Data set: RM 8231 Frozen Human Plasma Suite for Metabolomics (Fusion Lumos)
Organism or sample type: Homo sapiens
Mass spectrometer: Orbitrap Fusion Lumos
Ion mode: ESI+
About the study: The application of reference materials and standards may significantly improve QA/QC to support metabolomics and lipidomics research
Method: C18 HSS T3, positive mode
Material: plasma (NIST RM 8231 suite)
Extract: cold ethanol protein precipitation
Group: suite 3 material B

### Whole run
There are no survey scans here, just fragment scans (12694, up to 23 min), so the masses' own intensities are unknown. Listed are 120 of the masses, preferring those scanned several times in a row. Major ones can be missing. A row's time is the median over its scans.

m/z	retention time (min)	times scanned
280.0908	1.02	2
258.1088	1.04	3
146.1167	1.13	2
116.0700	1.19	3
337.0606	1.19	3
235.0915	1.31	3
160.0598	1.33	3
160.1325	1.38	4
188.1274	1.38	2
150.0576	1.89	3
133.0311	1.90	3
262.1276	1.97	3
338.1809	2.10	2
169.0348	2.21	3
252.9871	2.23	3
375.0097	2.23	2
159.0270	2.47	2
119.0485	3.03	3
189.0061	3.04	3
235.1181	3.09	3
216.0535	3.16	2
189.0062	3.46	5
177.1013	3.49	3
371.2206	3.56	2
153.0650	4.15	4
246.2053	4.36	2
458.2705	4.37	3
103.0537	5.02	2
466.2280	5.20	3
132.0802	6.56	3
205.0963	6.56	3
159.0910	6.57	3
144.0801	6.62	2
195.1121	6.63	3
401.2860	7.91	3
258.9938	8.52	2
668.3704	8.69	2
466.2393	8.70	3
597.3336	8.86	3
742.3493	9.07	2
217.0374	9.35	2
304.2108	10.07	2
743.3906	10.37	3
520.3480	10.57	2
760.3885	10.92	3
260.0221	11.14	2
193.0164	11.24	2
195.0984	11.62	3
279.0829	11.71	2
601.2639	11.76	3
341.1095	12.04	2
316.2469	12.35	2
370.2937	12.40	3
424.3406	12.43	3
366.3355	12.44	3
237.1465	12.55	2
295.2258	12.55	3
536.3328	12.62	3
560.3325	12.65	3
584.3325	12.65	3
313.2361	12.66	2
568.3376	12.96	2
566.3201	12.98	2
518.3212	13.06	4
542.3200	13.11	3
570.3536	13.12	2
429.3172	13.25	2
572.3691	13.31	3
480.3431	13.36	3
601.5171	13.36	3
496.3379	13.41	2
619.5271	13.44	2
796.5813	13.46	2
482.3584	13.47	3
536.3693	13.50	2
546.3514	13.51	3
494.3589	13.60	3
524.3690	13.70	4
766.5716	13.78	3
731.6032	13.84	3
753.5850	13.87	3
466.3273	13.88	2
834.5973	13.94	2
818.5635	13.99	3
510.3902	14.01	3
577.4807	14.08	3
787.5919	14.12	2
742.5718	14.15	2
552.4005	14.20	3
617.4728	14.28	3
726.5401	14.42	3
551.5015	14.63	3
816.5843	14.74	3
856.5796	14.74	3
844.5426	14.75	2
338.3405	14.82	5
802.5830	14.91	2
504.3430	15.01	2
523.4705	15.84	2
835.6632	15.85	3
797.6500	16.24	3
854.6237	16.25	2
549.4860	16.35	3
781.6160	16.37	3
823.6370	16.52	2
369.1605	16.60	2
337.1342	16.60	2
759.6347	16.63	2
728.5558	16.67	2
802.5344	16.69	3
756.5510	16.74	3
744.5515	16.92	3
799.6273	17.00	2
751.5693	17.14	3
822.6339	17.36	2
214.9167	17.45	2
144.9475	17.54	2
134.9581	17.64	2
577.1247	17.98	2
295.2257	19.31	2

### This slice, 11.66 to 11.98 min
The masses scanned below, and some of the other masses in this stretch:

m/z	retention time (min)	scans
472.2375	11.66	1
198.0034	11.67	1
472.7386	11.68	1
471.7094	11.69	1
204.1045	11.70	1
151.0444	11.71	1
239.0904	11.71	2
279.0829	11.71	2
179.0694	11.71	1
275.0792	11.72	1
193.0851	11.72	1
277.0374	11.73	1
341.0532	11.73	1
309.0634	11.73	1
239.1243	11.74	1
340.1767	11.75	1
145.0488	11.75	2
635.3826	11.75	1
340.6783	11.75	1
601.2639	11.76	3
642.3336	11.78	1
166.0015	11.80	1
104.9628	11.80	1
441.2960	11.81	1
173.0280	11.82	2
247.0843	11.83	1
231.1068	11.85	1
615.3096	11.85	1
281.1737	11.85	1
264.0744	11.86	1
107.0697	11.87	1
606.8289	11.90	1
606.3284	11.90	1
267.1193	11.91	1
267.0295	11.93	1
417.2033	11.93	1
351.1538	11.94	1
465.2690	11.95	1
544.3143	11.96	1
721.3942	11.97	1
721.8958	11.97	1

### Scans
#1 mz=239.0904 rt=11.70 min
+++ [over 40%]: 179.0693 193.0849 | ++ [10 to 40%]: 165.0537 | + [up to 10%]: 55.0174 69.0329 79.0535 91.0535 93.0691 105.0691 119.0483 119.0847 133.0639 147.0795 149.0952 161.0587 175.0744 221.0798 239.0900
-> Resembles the [M+H]+ spectrum of 7,8-dihydroxy-3,5,7-trimethyl-8H-isochromen-6-one (CC1=CC2=C(C)C(=O)C(C)(O)C(O)C2=CO1, m/z 223.0965); the precursor differs by +O. Ion C12H15O5+, neutral C12H14O5. The scaffold is a hypothesis.
Annotated peaks:
  m/z 55.0174 C3H3O+
  m/z 79.0535 C6H7+
  m/z 91.0535 C7H7+
  m/z 93.0691 C7H9+
  m/z 105.0691 C8H9+
  m/z 119.0483 C8H7O+
  m/z 119.0847 C9H11+
  m/z 133.0639 C9H9O+
  m/z 147.0795 C10H11O+
  m/z 149.0952 C10H13O+
  m/z 161.0587 C10H9O2+
  m/z 175.0744 C11H11O2+
  m/z 179.0693 C10H11O3+
  m/z 193.0849 C11H13O3+
  m/z 221.0798 C12H13O4+
  m/z 239.0900 C12H15O5+ (precursor)

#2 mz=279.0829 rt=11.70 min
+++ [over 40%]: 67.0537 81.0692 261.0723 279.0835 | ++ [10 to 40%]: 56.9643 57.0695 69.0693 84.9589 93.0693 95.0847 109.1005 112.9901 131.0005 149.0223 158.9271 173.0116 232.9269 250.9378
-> Ion C12H16NaO6+, likely [M+Na]+ of C12H16O6; structure open.
Annotated peaks:
  m/z 57.0695 C4H9+
  m/z 67.0537 C5H7+
  m/z 69.0693 C5H9+
  m/z 81.0692 C6H9+
  m/z 93.0693 C7H9+
  m/z 95.0847 C7H11+
  m/z 109.1005 C8H13+
  m/z 149.0223 C8H5O3+
  m/z 261.0723 C12H14NaO5+
  m/z 279.0835 C12H16NaO6+ (precursor)

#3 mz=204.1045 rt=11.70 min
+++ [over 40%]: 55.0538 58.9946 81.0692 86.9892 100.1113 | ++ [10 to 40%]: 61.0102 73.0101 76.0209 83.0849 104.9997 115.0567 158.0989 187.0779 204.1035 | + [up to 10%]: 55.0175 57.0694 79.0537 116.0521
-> The ion is C9H18NO2S+. Likely class: Carboxylic acids and derivatives.
Annotated peaks:
  m/z 55.0175 C3H3O+
  m/z 55.0538 C4H7+
  m/z 57.0694 C4H9+
  m/z 58.9946 C2H3S+
  m/z 61.0102 C2H5S+
  m/z 73.0101 C3H5S+
  m/z 76.0209 C2H6NS+
  m/z 79.0537 C6H7+
  m/z 81.0692 C6H9+
  m/z 83.0849 C6H11+
  m/z 86.9892 C3H3OS+
  m/z 100.1113 C6H14N+
  m/z 104.9997 C3H5O2S+
  m/z 115.0567 C6H11S+
  m/z 116.0521 C5H10NS+
  m/z 158.0989 C8H16NS+
  m/z 187.0779 C9H15O2S+
  m/z 204.1035 C9H18NO2S+ (precursor)

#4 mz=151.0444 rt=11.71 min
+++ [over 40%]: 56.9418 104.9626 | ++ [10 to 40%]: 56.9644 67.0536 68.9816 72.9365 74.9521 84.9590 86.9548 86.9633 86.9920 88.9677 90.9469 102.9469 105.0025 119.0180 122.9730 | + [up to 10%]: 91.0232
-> Mass differences fit CH4O to 119.0180, C2H6O to 105.0025.

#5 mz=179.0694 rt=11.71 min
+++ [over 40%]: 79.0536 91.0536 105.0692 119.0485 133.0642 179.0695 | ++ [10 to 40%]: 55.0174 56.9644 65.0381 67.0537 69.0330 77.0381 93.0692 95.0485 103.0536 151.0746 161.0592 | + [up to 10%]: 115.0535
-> Level 3: related to the [M+H]+ ion of 4-(2-methyl-6-oxopyran-3-yl)butanoic acid, Cc1oc(=O)ccc1CCCC(=O)O, with -H2O (-18.0106 Da). That gives C10H11O3+. The link is tentative.
Annotated peaks:
  m/z 77.0381 C6H5+
  m/z 79.0536 C6H7+
  m/z 91.0536 C7H7+
  m/z 95.0485 C6H7O+
  m/z 103.0536 C8H7+
  m/z 105.0692 C8H9+
  m/z 115.0535 C9H7+
  m/z 119.0485 C8H7O+
  m/z 133.0642 C9H9O+
  m/z 151.0746 C9H11O2+
  m/z 161.0592 C10H9O2+
  m/z 179.0695 C10H11O3+ (precursor)

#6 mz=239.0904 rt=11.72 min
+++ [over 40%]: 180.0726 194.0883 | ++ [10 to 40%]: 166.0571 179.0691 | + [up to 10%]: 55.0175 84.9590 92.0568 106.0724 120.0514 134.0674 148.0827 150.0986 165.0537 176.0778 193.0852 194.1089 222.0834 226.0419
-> The ion is C12H15O5+. A better scan would help confirm this. Some main peaks are unassigned, so the spectrum may be mixed.

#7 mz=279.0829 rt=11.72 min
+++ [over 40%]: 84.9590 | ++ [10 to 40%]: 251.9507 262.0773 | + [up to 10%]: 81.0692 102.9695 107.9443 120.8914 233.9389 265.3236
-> The ion is C12H16NaO6+. A better scan would help confirm this. Some main peaks are unassigned, so the spectrum may be mixed.

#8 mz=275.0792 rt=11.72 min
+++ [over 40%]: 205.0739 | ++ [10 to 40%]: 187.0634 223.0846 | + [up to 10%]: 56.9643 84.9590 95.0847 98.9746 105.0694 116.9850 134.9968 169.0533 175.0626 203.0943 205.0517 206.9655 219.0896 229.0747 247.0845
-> Probably not a sample metabolite as such: calcium adduct ion, CaC10H19O6+.

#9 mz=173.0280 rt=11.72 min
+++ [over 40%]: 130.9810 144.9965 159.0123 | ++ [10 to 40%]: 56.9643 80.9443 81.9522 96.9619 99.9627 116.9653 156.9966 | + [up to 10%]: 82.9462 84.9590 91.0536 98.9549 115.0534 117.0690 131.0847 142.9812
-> Reads as inorganic or metal-containing ion. A better scan would help confirm this.

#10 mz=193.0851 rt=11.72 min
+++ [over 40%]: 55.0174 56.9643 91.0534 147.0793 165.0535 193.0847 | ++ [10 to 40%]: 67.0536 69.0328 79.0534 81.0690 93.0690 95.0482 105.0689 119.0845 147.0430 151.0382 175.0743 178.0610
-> The ion is C11H13O3+. May be an in-source fragment.
Annotated peaks:
  m/z 55.0174 C3H3O+
  m/z 67.0536 C5H7+
  m/z 69.0328 C4H5O+
  m/z 79.0534 C6H7+
  m/z 81.0690 C6H9+
  m/z 91.0534 C7H7+
  m/z 93.0690 C7H9+
  m/z 95.0482 C6H7O+
  m/z 105.0689 C8H9+
  m/z 119.0845 C9H11+
  m/z 147.0430 C9H7O2+
  m/z 147.0793 C10H11O+
  m/z 151.0382 C8H7O3+
  m/z 165.0535 C9H9O3+
  m/z 175.0743 C11H11O2+
  m/z 178.0610 C10H10O3+•
  m/z 193.0847 C11H13O3+ (precursor)

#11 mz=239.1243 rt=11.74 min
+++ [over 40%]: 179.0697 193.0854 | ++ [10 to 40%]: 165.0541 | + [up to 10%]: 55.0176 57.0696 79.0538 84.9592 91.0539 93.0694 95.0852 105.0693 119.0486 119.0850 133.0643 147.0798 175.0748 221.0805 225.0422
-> Tentative composition C11H20NaO4+. The call may need more than this one scan. Some main peaks are unassigned, so the spectrum may be mixed.

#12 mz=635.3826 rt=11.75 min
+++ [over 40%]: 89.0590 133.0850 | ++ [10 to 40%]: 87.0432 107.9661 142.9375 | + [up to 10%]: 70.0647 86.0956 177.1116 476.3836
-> Likely HO-PEG14-OH, OCCOCCOCCOCCOCCOCCOCCOCCOCCOCCOCCOCCOCCOCCO (C28H58O15, [M+H]+).
Structure candidates for C28H58O15 [M+H]+, most likely first:
  HO-PEG14-OH, OCCOCCOCCOCCOCCOCCOCCOCCOCCOCCOCCOCCOCCOCCO 0.80
  something else 0.20
Annotated peaks:
  m/z 87.0432 C4H7O2+
  m/z 89.0590 C4H9O2+ (piece *CCOCCO)
  m/z 133.0850 C6H13O3+ (piece *CCOCCOCCO)
  m/z 177.1116 C8H17O4+ (piece *CCOCCOCCOCCO)

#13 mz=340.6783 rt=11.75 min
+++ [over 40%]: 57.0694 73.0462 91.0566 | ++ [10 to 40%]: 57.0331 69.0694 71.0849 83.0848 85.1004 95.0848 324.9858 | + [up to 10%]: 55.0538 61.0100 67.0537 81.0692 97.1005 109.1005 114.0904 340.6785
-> Small ions: 114.0904 C6H12NO+, 109.1005 C8H13+, 97.1005 C7H13+, 95.0848 C7H11+, 85.1004 C6H13+, 83.0848 C6H11+, 81.0692 C6H9+, 71.0849 C5H11+, 69.0694 C5H9+, 67.0537 C5H7+, 57.0694 C4H9+, 57.0331 C3H5O+, 55.0538 C4H7+.

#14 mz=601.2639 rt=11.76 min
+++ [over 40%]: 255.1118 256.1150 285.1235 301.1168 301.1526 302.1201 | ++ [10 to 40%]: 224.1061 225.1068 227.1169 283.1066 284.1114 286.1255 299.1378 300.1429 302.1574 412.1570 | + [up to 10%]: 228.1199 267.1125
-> Tentative composition C33H37N4O7+.
Annotated peaks:
  m/z 224.1061 C15H14NO+
  m/z 225.1068 C7H17N2O6+
  m/z 227.1169 C14H15N2O+
  m/z 255.1118 C15H15N2O2+
  m/z 256.1150 C10H16N4O4+•
  m/z 283.1066 C16H15N2O3+
  m/z 284.1114 C13H18NO6+
  m/z 285.1235 C19H15N3+•
  m/z 299.1378 C17H19N2O3+
  m/z 300.1429 C14H22NO6+
  m/z 301.1168 C16H17N2O4+
  m/z 301.1526 C17H21N2O3+
  m/z 302.1201 C11H18N4O6+•
  m/z 302.1574 C14H24NO6+

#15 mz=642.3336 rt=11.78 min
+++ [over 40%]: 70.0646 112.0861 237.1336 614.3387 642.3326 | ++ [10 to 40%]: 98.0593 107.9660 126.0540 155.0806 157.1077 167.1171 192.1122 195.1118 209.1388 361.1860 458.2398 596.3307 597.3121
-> Ion C30H44N9O7+, likely [M+H]+ of C30H43N9O7; structure open. Likely class: Carboxylic acids and derivatives.
Annotated peaks:
  m/z 70.0646 C4H8N+
  m/z 98.0593 C5H8NO+
  m/z 112.0861 C5H10N3+
  m/z 126.0540 C6H8NO2+
  m/z 155.0806 C7H11N2O2+
  m/z 157.1077 C6H13N4O+
  m/z 167.1171 C9H15N2O+
  m/z 192.1122 C10H14N3O+
  m/z 195.1118 C10H15N2O2+
  m/z 209.1388 C10H17N4O+
  m/z 237.1336 C11H17N4O2+
  m/z 361.1860 C19H21N8+
  m/z 642.3326 C30H44N9O7+ (precursor)

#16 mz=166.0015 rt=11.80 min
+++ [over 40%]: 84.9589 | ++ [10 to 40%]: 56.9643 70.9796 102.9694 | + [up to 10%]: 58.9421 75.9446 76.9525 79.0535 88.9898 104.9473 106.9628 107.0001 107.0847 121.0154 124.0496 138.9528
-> Reads as inorganic or metal-containing ion.

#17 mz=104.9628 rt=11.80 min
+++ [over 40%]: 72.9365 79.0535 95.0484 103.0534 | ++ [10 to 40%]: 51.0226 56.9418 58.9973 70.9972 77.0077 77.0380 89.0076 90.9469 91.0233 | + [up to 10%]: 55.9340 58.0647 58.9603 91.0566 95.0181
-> Mass differences fit CH4O to 72.9365.

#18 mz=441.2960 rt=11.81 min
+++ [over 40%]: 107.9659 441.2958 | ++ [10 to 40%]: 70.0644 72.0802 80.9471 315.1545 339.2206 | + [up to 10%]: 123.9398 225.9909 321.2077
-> Small ions: 72.0802 C4H10N+, 70.0644 C4H8N+.

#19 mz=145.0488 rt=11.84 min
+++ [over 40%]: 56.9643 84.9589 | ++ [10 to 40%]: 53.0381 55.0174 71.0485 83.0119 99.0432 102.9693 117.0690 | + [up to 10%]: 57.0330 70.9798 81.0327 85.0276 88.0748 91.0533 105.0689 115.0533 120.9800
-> The ion is C6H9O4+. Some main peaks are unassigned, so the spectrum may be mixed.

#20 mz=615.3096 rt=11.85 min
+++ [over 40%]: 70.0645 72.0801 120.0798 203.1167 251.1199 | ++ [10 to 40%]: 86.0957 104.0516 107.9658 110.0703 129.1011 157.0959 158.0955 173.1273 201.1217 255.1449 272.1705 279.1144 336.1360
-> Small ions: 173.1273 C8H17N2O2+, 158.0955 C11H12N+, 157.0959 C7H13N2O2+, 129.1011 C6H13N2O+, 120.0798 C8H10N+, 110.0703 C5H8N3+, 86.0957 C5H12N+, 72.0801 C4H10N+, 70.0645 C4H8N+. Commonly read as 120.0798 (phenylalanine immonium), 110.0703 (histidine immonium), 86.0957 (leucine or isoleucine immonium), though other structures fit.

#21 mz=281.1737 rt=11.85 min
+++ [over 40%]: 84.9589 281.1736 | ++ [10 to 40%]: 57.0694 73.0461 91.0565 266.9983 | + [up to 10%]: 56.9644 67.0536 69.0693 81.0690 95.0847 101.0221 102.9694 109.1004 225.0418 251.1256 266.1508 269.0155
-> Tentative composition C16H25O4+. Some main peaks are unassigned, so the spectrum may be mixed.

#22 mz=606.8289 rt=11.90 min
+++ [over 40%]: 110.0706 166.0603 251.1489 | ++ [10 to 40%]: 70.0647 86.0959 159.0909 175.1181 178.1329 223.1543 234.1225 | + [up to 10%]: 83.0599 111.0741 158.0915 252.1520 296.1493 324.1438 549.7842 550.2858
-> Small ions: 159.0909 C10H11N2+, 110.0706 C5H8N3+, 86.0959 C5H12N+, 70.0647 C4H8N+. Commonly read as 110.0706 (histidine immonium), 86.0959 (leucine or isoleucine immonium), though other structures fit.

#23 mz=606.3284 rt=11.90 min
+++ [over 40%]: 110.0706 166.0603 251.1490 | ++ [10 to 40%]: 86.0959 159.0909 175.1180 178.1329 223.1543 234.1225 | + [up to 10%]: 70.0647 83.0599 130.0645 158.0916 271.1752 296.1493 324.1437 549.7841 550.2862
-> Small ions: 159.0909 C10H11N2+, 110.0706 C5H8N3+, 86.0959 C5H12N+, 70.0647 C4H8N+. Commonly read as 159.0909 (tryptophan immonium), 110.0706 (histidine immonium), 86.0959 (leucine or isoleucine immonium), though other structures fit.

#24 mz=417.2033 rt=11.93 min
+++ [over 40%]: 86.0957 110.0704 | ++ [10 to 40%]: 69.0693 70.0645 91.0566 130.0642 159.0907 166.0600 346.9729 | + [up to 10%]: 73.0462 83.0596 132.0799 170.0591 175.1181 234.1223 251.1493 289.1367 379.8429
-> Small ions: 159.0907 C10H11N2+, 132.0799 C9H10N+, 130.0642 C9H8N+, 110.0704 C5H8N3+, 86.0957 C5H12N+, 83.0596 C4H7N2+, 70.0645 C4H8N+, 69.0693 C5H9+. Commonly read as 159.0907 (tryptophan immonium), 130.0642 (indole methylene), 110.0704 (histidine immonium), though other structures fit.

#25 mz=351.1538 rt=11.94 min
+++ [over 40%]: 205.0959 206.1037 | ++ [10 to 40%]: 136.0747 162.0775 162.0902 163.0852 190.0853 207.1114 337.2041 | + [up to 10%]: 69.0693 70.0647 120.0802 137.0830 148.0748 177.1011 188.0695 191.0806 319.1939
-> Tentative formulas, best first: C17H23N2O6+, score 0.74. Top candidate: [M+H]+ of C17H22N2O6. Under C17H23N2O6+: peaks explained: 207.1114 C11H15N2O2+, 205.0959 C11H13N2O2+, 191.0806 C10H11N2O2+, 190.0853 C11H12NO2+, 188.0695 C11H10NO2+, 177.1011 C10H13N2O+, 163.0852 C9H11N2O+, 162.0902 C10H12NO+, 148.0748 C9H10NO+, 136.0747 C8H10NO+, 120.0802 C8H10N+, 70.0647 C4H8N+. Mass differences fit C6H10O4 to 205.0959.

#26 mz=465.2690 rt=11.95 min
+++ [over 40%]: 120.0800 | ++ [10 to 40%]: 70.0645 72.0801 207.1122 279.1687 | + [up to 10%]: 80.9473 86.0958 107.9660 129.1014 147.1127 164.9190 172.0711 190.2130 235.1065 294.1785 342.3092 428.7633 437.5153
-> Ion C23H37N4O6+, likely [M+H]+ of C23H36N4O6; structure open.
Annotated peaks:
  m/z 70.0645 C4H8N+
  m/z 72.0801 C4H10N+
  m/z 86.0958 C5H12N+
  m/z 120.0800 C8H10N+
  m/z 129.1014 C6H13N2O+
  m/z 147.1127 C6H15N2O2+
  m/z 172.0711 C6H10N3O3+
  m/z 207.1122 C11H15N2O2+
  m/z 235.1065 C12H15N2O3+
  m/z 279.1687 C15H23N2O3+
  m/z 294.1785 C15H24N3O3+

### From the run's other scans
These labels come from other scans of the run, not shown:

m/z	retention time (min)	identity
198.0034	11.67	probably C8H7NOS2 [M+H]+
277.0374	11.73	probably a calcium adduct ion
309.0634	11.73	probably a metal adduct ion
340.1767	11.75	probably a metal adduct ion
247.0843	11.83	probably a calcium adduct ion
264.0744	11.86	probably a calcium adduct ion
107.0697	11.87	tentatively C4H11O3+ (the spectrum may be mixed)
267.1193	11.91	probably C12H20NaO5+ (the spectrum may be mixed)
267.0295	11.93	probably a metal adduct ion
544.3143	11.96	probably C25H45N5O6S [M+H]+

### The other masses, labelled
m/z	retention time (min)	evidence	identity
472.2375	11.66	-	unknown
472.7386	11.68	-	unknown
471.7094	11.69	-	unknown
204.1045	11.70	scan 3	C9H18NO2S+
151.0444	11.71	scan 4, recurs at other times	unknown (perhaps background, or a peak's tail)
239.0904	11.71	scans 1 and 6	probably C12H14O5 [M+H]+
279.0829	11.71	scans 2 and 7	probably C12H16O6 [M+Na]+
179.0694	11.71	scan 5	C10H11O3+
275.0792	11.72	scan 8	probably a calcium adduct ion
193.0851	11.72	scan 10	C11H13O3+
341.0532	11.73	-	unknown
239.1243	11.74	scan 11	tentatively C11H20NaO4+ (the spectrum may be mixed)
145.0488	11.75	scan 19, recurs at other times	probably C6H9O4+ (the spectrum may be mixed) (perhaps background, or a peak's tail)
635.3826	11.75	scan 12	likely HO-PEG14-OH, C28H58O15 [M+H]+, usually a lab contaminant
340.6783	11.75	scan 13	unknown
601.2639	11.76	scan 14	tentatively C33H37N4O7+
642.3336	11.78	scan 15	probably C30H43N9O7 [M+H]+
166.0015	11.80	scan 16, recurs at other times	probably an inorganic or metal-containing ion (perhaps background, or a peak's tail)
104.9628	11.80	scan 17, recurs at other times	unknown (perhaps background, or a peak's tail)
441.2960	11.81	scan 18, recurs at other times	unknown (perhaps background, or a peak's tail)
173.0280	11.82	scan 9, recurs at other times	probably an inorganic or metal-containing ion (perhaps background, or a peak's tail)
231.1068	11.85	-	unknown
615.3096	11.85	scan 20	unknown
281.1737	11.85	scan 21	tentatively C16H25O4+ (the spectrum may be mixed)
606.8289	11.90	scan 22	unknown
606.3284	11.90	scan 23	unknown
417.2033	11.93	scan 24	unknown
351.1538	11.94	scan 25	unknown
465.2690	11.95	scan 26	probably C23H36N4O6 [M+H]+
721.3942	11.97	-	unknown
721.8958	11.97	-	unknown